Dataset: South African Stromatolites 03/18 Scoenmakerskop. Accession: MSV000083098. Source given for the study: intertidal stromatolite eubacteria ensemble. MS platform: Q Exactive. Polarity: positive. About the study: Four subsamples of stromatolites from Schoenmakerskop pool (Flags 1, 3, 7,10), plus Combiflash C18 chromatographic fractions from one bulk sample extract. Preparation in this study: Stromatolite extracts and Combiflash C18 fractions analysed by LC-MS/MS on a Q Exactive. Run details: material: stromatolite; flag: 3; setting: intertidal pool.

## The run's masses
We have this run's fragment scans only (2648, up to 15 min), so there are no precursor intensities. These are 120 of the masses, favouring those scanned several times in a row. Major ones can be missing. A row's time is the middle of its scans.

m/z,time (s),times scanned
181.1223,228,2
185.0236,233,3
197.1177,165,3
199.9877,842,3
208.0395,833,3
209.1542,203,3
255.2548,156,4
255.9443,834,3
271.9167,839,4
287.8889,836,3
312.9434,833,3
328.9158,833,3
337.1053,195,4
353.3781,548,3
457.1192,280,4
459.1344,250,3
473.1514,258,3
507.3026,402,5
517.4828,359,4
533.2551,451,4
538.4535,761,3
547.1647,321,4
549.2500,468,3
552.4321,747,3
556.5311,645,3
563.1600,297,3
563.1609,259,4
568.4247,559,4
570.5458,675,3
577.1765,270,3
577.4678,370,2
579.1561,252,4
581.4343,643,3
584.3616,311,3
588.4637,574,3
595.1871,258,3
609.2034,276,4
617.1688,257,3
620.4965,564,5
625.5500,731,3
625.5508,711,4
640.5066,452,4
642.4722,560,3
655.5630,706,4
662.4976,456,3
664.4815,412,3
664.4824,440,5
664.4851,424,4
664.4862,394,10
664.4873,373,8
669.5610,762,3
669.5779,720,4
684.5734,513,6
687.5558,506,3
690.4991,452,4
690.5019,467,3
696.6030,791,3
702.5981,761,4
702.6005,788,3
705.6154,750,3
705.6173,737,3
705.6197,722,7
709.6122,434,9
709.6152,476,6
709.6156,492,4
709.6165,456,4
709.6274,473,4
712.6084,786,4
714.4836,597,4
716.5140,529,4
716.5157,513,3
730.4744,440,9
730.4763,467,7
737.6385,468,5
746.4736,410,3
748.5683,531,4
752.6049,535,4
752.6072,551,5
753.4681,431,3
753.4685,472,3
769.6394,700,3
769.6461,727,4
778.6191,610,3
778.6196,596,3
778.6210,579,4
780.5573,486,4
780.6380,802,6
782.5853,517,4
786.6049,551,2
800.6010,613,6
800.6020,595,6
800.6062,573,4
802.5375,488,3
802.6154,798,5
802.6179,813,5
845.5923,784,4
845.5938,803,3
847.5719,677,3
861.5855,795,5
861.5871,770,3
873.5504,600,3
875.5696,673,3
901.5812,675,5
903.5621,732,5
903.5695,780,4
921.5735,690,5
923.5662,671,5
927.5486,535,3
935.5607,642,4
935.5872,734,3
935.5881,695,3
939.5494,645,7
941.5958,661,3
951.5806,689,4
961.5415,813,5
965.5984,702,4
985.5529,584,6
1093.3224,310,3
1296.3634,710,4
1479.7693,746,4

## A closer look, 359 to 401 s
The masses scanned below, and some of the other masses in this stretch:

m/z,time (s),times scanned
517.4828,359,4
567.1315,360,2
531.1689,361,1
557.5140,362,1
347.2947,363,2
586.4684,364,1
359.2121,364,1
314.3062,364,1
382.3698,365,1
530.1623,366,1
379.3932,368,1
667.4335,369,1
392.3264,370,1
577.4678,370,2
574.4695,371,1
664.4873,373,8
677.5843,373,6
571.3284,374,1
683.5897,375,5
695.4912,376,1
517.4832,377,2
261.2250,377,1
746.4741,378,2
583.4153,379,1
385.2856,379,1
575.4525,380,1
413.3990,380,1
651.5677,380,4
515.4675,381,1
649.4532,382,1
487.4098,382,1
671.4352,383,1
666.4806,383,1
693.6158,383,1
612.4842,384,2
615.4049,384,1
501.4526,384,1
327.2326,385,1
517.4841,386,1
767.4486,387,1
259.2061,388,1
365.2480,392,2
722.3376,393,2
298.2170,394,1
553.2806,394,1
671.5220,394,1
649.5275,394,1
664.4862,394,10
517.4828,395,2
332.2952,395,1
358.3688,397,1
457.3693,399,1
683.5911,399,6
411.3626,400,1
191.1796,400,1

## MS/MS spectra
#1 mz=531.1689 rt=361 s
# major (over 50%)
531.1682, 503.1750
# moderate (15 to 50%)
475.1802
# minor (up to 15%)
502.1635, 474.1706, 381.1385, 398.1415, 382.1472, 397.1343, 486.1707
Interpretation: Mass differences fit CO to 503.1750.

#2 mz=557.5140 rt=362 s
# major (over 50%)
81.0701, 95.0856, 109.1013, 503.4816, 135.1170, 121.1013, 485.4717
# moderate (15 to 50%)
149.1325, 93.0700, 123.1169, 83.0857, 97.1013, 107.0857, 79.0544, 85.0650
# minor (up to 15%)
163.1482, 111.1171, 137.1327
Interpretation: Likely formula C34H68O5 ([M+H]+, ion C34H69O5+).
Structure candidates for C34H68O5 [M+H]+, most likely first:
  0.27 2-[2,2,3,3-tetrakis(2-hydroxyethyl)cyclotetracosyl]ethanol, OCCC1CCCCCCCCCCCCCCCCCCCCCC(CCO)(CCO)C1(CCO)CCO
  0.07 cyclotetratriacontane-1,1,2,2,3-pentol, OC1CCCCCCCCCCCCCCCCCCCCCCCCCCCCCCCC(O)(O)C1(O)O
  0.06 [2,2,3,3-tetrakis(hydroxymethyl)cyclononacosyl]methanol, OCC1CCCCCCCCCCCCCCCCCCCCCCCCCCC(CO)(CO)C1(CO)CO
  0.60 something else
Peak formulas, by exact mass:
  503.4816 C34H63O2+ (loss of 3 H2O)
  485.4717 C34H61O+
  163.1482 C12H19+
  149.1325 C11H17+
  137.1327 C10H17+
  135.1170 C10H15+
  123.1169 C9H15+
  121.1013 C9H13+
  111.1171 C8H15+
  109.1013 C8H13+
  107.0857 C8H11+
  97.1013 C7H13+
  95.0856 C7H11+
  93.0700 C7H9+
  85.0650 C5H9O+
  83.0857 C6H11+
  81.0701 C6H9+
  79.0544 C6H7+

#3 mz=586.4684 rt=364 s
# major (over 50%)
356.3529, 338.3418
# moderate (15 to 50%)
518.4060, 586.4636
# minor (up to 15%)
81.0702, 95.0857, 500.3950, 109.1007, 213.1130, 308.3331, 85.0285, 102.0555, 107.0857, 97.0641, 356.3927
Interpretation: Composition C33H64NO7+; not identified further.
Peak formulas, by exact mass:
  586.4636 C33H64NO7+ (precursor)
  518.4060 C28H56NO7+ (loss of C5H8)
  500.3950 C28H54NO6+ (loss of C5H10O)
  356.3529 C22H46NO2+
  338.3418 C22H44NO+
  308.3331 C21H42N+
  213.1130 C11H17O4+
  109.1007 C8H13+
  107.0857 C8H11+
  97.0641 C6H9O+
  95.0857 C7H11+
  85.0285 C4H5O2+
  81.0702 C6H9+

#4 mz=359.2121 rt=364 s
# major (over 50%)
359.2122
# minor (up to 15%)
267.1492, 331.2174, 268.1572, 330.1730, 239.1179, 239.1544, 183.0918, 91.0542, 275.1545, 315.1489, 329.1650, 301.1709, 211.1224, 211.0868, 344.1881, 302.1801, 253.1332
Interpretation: Likely formula C24H26N2O ([M+H]+, ion C24H27N2O+).
Peak formulas, by exact mass:
  359.2122 C24H27N2O+ (precursor)
  331.2174 C23H27N2+ (loss of CO)
  330.1730 C22H22N2O+•
  329.1650 C22H21N2O+ (loss of C2H6)
  315.1489 C21H19N2O+ (loss of C3H8)
  301.1709 C21H21N2+ (loss of C3H6O)
  275.1545 C19H19N2+ (loss of C5H8O)
  268.1572 C17H20N2O+•
  267.1492 C17H19N2O+ (loss of C7H8)
  253.1332 C16H17N2O+ (loss of C8H10)
  239.1544 C16H19N2+ (loss of C8H8O)
  239.1179 C15H15N2O+ (loss of C9H12)
  211.1224 C14H15N2+ (loss of C10H12O)
  211.0868 C13H11N2O+ (loss of C11H16)
  183.0918 C12H11N2+ (loss of C12H16O)
  91.0542 C7H7+

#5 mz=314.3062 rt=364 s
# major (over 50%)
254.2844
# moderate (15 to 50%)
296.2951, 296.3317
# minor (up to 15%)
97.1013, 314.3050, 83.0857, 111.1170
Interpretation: Likely formula C19H39NO2 ([M+H]+, ion C19H40NO2+).
Structure candidates for C19H39NO2 [M+H]+, most likely first:
  0.10 CCCCCCCCCCCCCCC(O)C(C)NC(C)=O (in silico)
  0.90 something else
Peak formulas, by exact mass:
  314.3050 C19H40NO2+ (precursor)
  296.2951 C19H38NO+ (loss of H2O)
  254.2844 C17H36N+ (loss of C2H4O2)
  111.1170 C8H15+
  97.1013 C7H13+
  83.0857 C6H11+

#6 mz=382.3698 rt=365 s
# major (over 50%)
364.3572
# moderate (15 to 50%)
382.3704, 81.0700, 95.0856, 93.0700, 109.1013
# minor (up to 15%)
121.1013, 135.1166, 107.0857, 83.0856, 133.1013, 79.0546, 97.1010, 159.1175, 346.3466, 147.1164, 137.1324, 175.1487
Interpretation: Likely formula C24H47NO2 ([M+H]+, ion C24H48NO2+).
Peak formulas, by exact mass:
  382.3704 C24H48NO2+ (precursor)
  364.3572 C24H46NO+ (loss of H2O)
  346.3466 C24H44N+ (loss of 2 H2O)
  175.1487 C13H19+
  159.1175 C12H15+
  147.1164 C11H15+
  137.1324 C10H17+
  135.1166 C10H15+
  133.1013 C10H13+
  121.1013 C9H13+
  109.1013 C8H13+
  107.0857 C8H11+
  97.1010 C7H13+
  95.0856 C7H11+
  93.0700 C7H9+
  83.0856 C6H11+
  81.0700 C6H9+
  79.0546 C6H7+

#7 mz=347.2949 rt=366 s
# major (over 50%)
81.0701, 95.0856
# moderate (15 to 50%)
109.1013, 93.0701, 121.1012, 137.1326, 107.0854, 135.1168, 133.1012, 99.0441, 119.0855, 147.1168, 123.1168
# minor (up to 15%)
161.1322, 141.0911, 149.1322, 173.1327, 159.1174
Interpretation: Composition C23H39O2+; not identified further. A better scan would help confirm this.
Peak formulas, by exact mass:
  173.1327 C13H17+ (loss of C10H22O2)
  161.1322 C12H17+ (loss of C11H22O2)
  159.1174 C12H15+ (loss of C11H24O2)
  149.1322 C11H17+ (loss of C12H22O2)
  147.1168 C11H15+
  141.0911 C8H13O2+
  137.1326 C10H17+
  135.1168 C10H15+
  133.1012 C10H13+
  123.1168 C9H15+
  121.1012 C9H13+
  119.0855 C9H11+
  109.1013 C8H13+
  107.0854 C8H11+
  99.0441 C5H7O2+
  95.0856 C7H11+
  93.0701 C7H9+
  81.0701 C6H9+

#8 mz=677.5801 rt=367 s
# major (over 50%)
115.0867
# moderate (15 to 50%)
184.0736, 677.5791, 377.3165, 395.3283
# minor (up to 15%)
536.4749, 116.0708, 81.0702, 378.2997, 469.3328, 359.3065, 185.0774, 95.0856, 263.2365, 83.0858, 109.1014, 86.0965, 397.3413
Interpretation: Fragments with one fitting formula: 116.0708 C5H10NO2+, 115.0867 C5H11N2O+, 95.0856 C7H11+, 81.0702 C6H9+.

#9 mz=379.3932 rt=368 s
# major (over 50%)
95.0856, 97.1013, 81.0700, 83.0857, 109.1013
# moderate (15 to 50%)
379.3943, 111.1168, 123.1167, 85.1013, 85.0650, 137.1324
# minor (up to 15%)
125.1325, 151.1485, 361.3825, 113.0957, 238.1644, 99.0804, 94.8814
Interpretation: Composition C26H51O+; not identified further.
Peak formulas, by exact mass:
  379.3943 C26H51O+ (precursor)
  361.3825 C26H49+ (loss of H2O)
  151.1485 C11H19+
  137.1324 C10H17+
  125.1325 C9H17+
  123.1167 C9H15+
  113.0957 C7H13O+
  111.1168 C8H15+
  109.1013 C8H13+
  99.0804 C6H11O+
  97.1013 C7H13+
  95.0856 C7H11+
  85.1013 C6H13+
  85.0650 C5H9O+
  83.0857 C6H11+
  81.0700 C6H9+

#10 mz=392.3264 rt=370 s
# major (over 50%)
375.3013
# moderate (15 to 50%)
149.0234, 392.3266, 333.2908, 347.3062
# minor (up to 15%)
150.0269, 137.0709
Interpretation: Ion formula probably C23H42N3O2+.
Structure candidates for C23H38N2O2 [M+NH4]+, most likely first:
  0.20 CC(C)(C)NC(=O)C1CCC2C3CCC4NC(=O)CCC4(C)C3CCC12C
  0.80 something else
Peak formulas, by exact mass:
  392.3266 C23H42N3O2+ (precursor)
  375.3013 C23H39N2O2+ (loss of NH3)
  347.3062 C22H39N2O+ (loss of CH3NO)
  333.2908 C21H37N2O+ (loss of C2H5NO)
  137.0709 C7H9N2O+

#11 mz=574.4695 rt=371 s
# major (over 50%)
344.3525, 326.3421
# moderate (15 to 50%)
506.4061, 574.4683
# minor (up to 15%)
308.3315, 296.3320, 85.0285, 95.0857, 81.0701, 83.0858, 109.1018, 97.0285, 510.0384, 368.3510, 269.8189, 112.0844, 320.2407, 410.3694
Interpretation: Formula candidates: C32H64NO7+ 0.56. If C32H64NO7+: fragment formulas: 506.4061 C27H56NO7+, 368.3510 C23H46NO2+, 344.3525 C21H46NO2+, 326.3421 C21H44NO+, 308.3315 C21H42N+, 296.3320 C20H42N+, 109.1018 C8H13+, 97.0285 C5H5O2+, 95.0857 C7H11+, 85.0285 C4H5O2+, 83.0858 C6H11+, 81.0701 C6H9+. Mass differences fit C5H8 to 506.4061.

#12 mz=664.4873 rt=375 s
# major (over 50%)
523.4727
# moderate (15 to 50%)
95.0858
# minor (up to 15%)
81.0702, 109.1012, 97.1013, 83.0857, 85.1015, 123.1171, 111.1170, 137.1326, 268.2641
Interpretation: Composition C35H71NO8P+; not identified further.
Peak formulas, by exact mass:
  523.4727 C33H63O4+ (loss of C2H8NO4P)
  137.1326 C10H17+
  123.1171 C9H15+
  111.1170 C8H15+
  109.1012 C8H13+
  97.1013 C7H13+
  95.0858 C7H11+
  85.1015 C6H13+
  83.0857 C6H11+
  81.0702 C6H9+

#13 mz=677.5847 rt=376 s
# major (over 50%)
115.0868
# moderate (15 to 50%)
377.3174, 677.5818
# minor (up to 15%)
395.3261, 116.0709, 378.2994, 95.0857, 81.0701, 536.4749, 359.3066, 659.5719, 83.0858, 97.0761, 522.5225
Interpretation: Likely formula C41H76N2O5 ([M+H]+, ion C41H77N2O5+).
Structure candidates for C41H76N2O5 [M+H]+, most likely first:
  0.06 CCCCCCCCC=CCCCCCCCC(=O)OC(C=CCCCCCCCC)CCCCCCC(=O)NC(CCCN)C(=O)O
  0.05 CCCCCCCCC=CCCCCCCCC(=O)OC(CCCCCC=CCCCCCCCC)CC(=O)NC(CCCN)C(=O)O (in silico)
  0.89 something else
Peak formulas, by exact mass:
  677.5818 C41H77N2O5+ (precursor)
  659.5719 C41H75N2O4+ (loss of H2O)
  395.3261 C23H43N2O3+
  378.2994 C23H40NO3+
  377.3174 C23H41N2O2+
  359.3066 C23H39N2O+
  116.0709 C5H10NO2+
  115.0868 C5H11N2O+
  95.0857 C7H11+
  81.0701 C6H9+

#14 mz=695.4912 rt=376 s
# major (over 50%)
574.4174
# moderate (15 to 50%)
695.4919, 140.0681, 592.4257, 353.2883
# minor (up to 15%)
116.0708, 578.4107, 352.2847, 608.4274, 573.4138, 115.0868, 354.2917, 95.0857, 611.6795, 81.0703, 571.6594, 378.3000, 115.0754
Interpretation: Fragments with one fitting formula: 116.0708 C5H10NO2+, 115.0868 C5H11N2O+, 95.0857 C7H11+, 81.0703 C6H9+.

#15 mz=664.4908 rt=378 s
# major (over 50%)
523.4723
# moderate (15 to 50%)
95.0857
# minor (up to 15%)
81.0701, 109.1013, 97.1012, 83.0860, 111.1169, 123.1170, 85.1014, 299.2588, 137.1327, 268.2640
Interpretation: phosphatidylethanolamine; PE 30:0; C35H70NO8P; [M+H]+.
Peak formulas, by exact mass:
  523.4723 C33H63O4+ (loss of C2H8NO4P)
  299.2588 C18H35O3+
  137.1327 C10H17+
  123.1170 C9H15+
  111.1169 C8H15+
  109.1013 C8H13+
  97.1012 C7H13+
  95.0857 C7H11+
  85.1014 C6H13+
  83.0860 C6H11+
  81.0701 C6H9+

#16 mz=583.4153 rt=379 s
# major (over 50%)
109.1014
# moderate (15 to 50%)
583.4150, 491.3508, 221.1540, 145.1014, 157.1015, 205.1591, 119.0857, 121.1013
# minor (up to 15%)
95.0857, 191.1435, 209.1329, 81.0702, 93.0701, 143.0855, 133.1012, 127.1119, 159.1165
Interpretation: Ion formula probably C40H55O3+. This ion alone may not settle the call.
Peak formulas, by exact mass:
  583.4150 C40H55O3+ (precursor)
  491.3508 C33H47O3+ (loss of C7H8)
  221.1540 C14H21O2+
  209.1329 C16H17+
  205.1591 C14H21O+
  191.1435 C13H19O+
  159.1165 C12H15+
  157.1015 C12H13+
  145.1014 C11H13+
  143.0855 C11H11+
  133.1012 C10H13+
  127.1119 C8H15O+
  121.1013 C9H13+
  119.0857 C9H11+
  109.1014 C8H13+
  95.0857 C7H11+
  93.0701 C7H9+
  81.0702 C6H9+

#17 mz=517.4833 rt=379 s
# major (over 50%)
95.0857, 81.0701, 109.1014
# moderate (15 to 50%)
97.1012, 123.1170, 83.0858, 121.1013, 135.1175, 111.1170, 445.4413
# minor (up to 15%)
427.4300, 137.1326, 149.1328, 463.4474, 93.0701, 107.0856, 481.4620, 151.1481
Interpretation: Likely formula C31H64O5 ([M+H]+, ion C31H65O5+).
Peak formulas, by exact mass:
  481.4620 C31H61O3+ (loss of 2 H2O)
  445.4413 C31H57O+
  427.4300 C31H55+
  151.1481 C11H19+
  149.1328 C11H17+
  137.1326 C10H17+
  135.1175 C10H15+
  123.1170 C9H15+
  121.1013 C9H13+
  111.1170 C8H15+
  109.1014 C8H13+
  107.0856 C8H11+
  97.1012 C7H13+
  95.0857 C7H11+
  93.0701 C7H9+
  83.0858 C6H11+
  81.0701 C6H9+

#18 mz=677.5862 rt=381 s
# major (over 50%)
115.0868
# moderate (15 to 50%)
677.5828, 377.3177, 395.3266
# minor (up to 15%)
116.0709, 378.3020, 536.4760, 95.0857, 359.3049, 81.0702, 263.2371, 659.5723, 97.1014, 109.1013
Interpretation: Likely formula C41H76N2O5 ([M+H]+, ion C41H77N2O5+).
Structure candidates for C41H76N2O5 [M+H]+, most likely first:
  0.06 CCCCCCCCC=CCCCCCCCC(=O)OC(C=CCCCCCCCC)CCCCCCC(=O)NC(CCCN)C(=O)O
  0.05 CCCCCCCCC=CCCCCCCCC(=O)OC(CCCCCC=CCCCCCCCC)CC(=O)NC(CCCN)C(=O)O (in silico)
  0.89 something else
Peak formulas, by exact mass:
  677.5828 C41H77N2O5+ (precursor)
  395.3266 C23H43N2O3+
  378.3020 C23H40NO3+
  377.3177 C23H41N2O2+
  359.3049 C23H39N2O+
  116.0709 C5H10NO2+
  115.0868 C5H11N2O+
  95.0857 C7H11+
  81.0702 C6H9+

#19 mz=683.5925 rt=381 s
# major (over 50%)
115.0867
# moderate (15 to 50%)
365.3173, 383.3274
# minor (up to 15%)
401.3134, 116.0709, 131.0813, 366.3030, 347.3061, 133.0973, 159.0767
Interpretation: Likely formula C40H78N2O6 ([M+H]+, ion C40H79N2O6+).
Peak formulas, by exact mass:
  383.3274 C22H43N2O3+
  365.3173 C22H41N2O2+
  347.3061 C22H39N2O+
  131.0813 C5H11N2O2+
  116.0709 C5H10NO2+
  115.0867 C5H11N2O+

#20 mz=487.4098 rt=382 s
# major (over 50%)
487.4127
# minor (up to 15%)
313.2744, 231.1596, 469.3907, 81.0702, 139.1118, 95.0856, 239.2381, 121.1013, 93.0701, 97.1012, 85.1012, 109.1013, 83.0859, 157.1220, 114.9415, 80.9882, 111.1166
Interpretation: Fragments with one fitting formula: 121.1013 C9H13+, 111.1166 C8H15+, 109.1013 C8H13+, 97.1012 C7H13+, 95.0856 C7H11+, 93.0701 C7H9+, 85.1012 C6H13+, 83.0859 C6H11+, 81.0702 C6H9+.

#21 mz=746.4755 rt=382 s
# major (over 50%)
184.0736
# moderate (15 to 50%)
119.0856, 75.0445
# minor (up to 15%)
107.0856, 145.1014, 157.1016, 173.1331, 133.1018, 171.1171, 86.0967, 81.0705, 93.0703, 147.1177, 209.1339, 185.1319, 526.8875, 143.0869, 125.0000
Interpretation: PC 34:8, C42H68NO8P, [M+H]+; phosphatidylcholine by its class-specific fragments.
Peak formulas, by exact mass:
  209.1339 C16H17+
  185.1319 C14H17+
  184.0736 C5H15NO4P+
  173.1331 C13H17+
  171.1171 C13H15+
  157.1016 C12H13+
  147.1177 C11H15+
  145.1014 C11H13+
  133.1018 C10H13+
  125.0000 C2H6O4P+
  119.0856 C9H11+
  107.0856 C8H11+
  93.0703 C7H9+
  86.0967 C5H12N+
  81.0705 C6H9+
  75.0445 C3H7O2+

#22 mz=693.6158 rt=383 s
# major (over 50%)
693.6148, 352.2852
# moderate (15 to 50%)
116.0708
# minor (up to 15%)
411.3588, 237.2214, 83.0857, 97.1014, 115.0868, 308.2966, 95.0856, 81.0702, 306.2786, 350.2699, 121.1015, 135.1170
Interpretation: Ion formula probably C42H81N2O5+. This spectrum alone may not be enough to confirm it.
Peak formulas, by exact mass:
  693.6148 C42H81N2O5+ (precursor)
  411.3588 C24H47N2O3+
  352.2852 C21H38NO3+
  308.2966 C20H38NO+
  306.2786 C20H36NO+
  237.2214 C16H29O+
  116.0708 C5H10NO2+
  115.0868 C5H11N2O+
  97.1014 C7H13+
  95.0856 C7H11+
  83.0857 C6H11+
  81.0702 C6H9+

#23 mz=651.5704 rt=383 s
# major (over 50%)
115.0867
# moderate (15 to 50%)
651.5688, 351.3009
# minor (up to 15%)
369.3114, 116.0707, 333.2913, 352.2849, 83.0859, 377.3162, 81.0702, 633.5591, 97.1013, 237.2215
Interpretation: Likely formula C39H74N2O5 ([M+H]+, ion C39H75N2O5+).
Structure candidates for C39H74N2O5 [M+H]+, most likely first:
  0.09 CCCCCCCCC=CCCCCCCCC(=O)OC(CCCCCCCCCCCCC)CC(=O)NC(CCCN)C(=O)O (in silico)
  0.07 CCCCCCCCC=CCCCCCCCC(=O)OC(CCCCCCCC)CCCCCCC(=O)NC(CCCN)C(=O)O
  0.84 something else
Peak formulas, by exact mass:
  651.5688 C39H75N2O5+ (precursor)
  369.3114 C21H41N2O3+
  352.2849 C21H38NO3+
  351.3009 C21H39N2O2+
  333.2913 C21H37N2O+
  116.0707 C5H10NO2+
  115.0867 C5H11N2O+
  83.0859 C6H11+

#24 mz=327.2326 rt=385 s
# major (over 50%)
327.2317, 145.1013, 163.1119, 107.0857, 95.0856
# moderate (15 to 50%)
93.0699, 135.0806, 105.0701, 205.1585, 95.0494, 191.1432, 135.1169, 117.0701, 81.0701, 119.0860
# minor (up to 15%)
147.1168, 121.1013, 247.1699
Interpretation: Likely formula C22H30O2 ([M+H]+, ion C22H31O2+).
Peak formulas, by exact mass:
  327.2317 C22H31O2+ (precursor)
  247.1699 C16H23O2+ (loss of C6H8)
  205.1585 C14H21O+ (loss of C8H10O)
  191.1432 C13H19O+ (loss of C9H12O)
  163.1119 C11H15O+ (loss of C11H16O)
  147.1168 C11H15+ (loss of C11H16O2)
  145.1013 C11H13+ (loss of C11H18O2)
  135.1169 C10H15+ (loss of C12H16O2)
  135.0806 C9H11O+ (loss of C13H20O)
  121.1013 C9H13+
  119.0860 C9H11+
  117.0701 C9H9+
  107.0857 C8H11+
  105.0701 C8H9+
  95.0856 C7H11+
  95.0494 C6H7O+
  93.0699 C7H9+
  81.0701 C6H9+

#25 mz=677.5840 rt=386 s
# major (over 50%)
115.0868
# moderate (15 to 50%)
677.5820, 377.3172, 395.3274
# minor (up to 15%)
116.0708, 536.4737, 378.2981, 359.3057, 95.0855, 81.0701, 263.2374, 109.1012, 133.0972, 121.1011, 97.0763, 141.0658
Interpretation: Likely formula C41H76N2O5 ([M+H]+, ion C41H77N2O5+). Class: Carboxylic acids and derivatives.
Structure candidates for C41H76N2O5 [M+H]+, most likely first:
  0.06 CCCCCCCCC=CCCCCCCCC(=O)OC(C=CCCCCCCCC)CCCCCCC(=O)NC(CCCN)C(=O)O
  0.05 CCCCCCCCC=CCCCCCCCC(=O)OC(CCCCCC=CCCCCCCCC)CC(=O)NC(CCCN)C(=O)O (in silico)
  0.89 something else
Peak formulas, by exact mass:
  677.5820 C41H77N2O5+ (precursor)
  395.3274 C23H43N2O3+
  377.3172 C23H41N2O2+
  359.3057 C23H39N2O+
  263.2374 C18H31O+
  116.0708 C5H10NO2+
  115.0868 C5H11N2O+
  95.0855 C7H11+
  81.0701 C6H9+

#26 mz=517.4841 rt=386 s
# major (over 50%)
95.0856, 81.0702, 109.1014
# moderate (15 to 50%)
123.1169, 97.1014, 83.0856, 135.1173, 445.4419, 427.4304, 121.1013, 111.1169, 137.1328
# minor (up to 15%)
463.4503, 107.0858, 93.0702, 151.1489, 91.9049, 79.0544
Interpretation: Likely formula C31H64O5 ([M+H]+, ion C31H65O5+).
Peak formulas, by exact mass:
  463.4503 C31H59O2+ (loss of 3 H2O)
  445.4419 C31H57O+
  427.4304 C31H55+
  151.1489 C11H19+
  137.1328 C10H17+
  135.1173 C10H15+
  123.1169 C9H15+
  121.1013 C9H13+
  111.1169 C8H15+
  109.1014 C8H13+
  107.0858 C8H11+
  97.1014 C7H13+
  95.0856 C7H11+
  93.0702 C7H9+
  83.0856 C6H11+
  81.0702 C6H9+
  79.0544 C6H7+

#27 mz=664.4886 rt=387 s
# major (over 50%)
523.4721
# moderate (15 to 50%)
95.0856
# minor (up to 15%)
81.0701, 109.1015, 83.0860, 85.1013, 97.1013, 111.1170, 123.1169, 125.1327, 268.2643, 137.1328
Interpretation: Fragments are those of a phosphatidylethanolamine. Mass fits PE 30:0, C35H70NO8P, as [M+H]+.
Peak formulas, by exact mass:
  523.4721 C33H63O4+ (loss of C2H8NO4P)
  268.2643 C17H34NO+
  125.1327 C9H17+
  123.1169 C9H15+
  111.1170 C8H15+
  109.1015 C8H13+
  97.1013 C7H13+
  95.0856 C7H11+
  85.1013 C6H13+
  83.0860 C6H11+
  81.0701 C6H9+

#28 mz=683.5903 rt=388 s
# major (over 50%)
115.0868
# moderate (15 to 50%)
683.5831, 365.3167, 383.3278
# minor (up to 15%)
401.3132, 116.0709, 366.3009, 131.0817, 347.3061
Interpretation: Likely formula C40H78N2O6 ([M+H]+, ion C40H79N2O6+).
Peak formulas, by exact mass:
  383.3278 C22H43N2O3+
  366.3009 C22H40NO3+
  365.3167 C22H41N2O2+
  347.3061 C22H39N2O+
  131.0817 C5H11N2O2+
  116.0709 C5H10NO2+
  115.0868 C5H11N2O+

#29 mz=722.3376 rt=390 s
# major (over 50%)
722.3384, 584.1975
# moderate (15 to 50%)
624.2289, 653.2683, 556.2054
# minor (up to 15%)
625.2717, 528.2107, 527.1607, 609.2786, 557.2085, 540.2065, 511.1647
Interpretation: Formula candidates: C36H52NO14+ 0.18.

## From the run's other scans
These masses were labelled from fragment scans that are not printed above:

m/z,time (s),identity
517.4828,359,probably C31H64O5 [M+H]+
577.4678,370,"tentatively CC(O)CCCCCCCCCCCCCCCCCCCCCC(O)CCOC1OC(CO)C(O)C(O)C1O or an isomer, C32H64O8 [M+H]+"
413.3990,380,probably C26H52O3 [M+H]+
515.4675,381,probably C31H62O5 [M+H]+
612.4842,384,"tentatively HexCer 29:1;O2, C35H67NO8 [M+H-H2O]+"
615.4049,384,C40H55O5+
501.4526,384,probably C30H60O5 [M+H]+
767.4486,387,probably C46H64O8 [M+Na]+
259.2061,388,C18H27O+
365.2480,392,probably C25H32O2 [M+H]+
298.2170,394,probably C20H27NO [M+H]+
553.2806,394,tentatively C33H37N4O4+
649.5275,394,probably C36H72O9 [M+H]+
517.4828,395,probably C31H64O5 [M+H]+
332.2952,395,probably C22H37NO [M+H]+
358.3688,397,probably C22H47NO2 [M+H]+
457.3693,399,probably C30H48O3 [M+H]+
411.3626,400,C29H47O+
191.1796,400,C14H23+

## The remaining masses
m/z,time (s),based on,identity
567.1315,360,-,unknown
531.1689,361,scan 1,unknown
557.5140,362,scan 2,probably C34H68O5 [M+H]+
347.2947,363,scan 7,probably C23H39O2+
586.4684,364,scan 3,C33H64NO7+
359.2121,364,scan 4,probably C24H26N2O [M+H]+
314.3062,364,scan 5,probably C19H39NO2 [M+H]+
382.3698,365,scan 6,probably C24H47NO2 [M+H]+
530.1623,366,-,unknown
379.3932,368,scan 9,C26H51O+
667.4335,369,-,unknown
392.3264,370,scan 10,tentatively C23H42N3O2+
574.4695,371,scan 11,unknown
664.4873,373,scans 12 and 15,"PE 30:0, C35H70NO8P [M+H]+"
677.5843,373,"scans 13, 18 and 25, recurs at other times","probably C41H76N2O5 [M+H]+ (perhaps background, or a peak's tail)"
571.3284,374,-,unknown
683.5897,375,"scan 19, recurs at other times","probably C40H78N2O6 [M+H]+ (perhaps background, or a peak's tail)"
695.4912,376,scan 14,unknown
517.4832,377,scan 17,probably C31H64O5 [M+H]+
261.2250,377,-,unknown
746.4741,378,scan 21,"PC 34:8, C42H68NO8P [M+H]+"
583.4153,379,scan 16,tentatively C40H55O3+
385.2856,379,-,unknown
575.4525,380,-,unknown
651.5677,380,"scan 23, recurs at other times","probably C39H74N2O5 [M+H]+ (perhaps background, or a peak's tail)"
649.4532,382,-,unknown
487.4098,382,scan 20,unknown
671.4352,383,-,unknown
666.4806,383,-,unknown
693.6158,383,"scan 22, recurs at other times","tentatively C42H81N2O5+ (perhaps background, or a peak's tail)"
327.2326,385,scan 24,probably C22H30O2 [M+H]+
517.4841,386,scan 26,probably C31H64O5 [M+H]+
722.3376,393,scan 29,unknown
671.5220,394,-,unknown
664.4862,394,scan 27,"PE 30:0, C35H70NO8P [M+H]+"
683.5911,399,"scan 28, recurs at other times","probably C40H78N2O6 [M+H]+ (perhaps background, or a peak's tail)"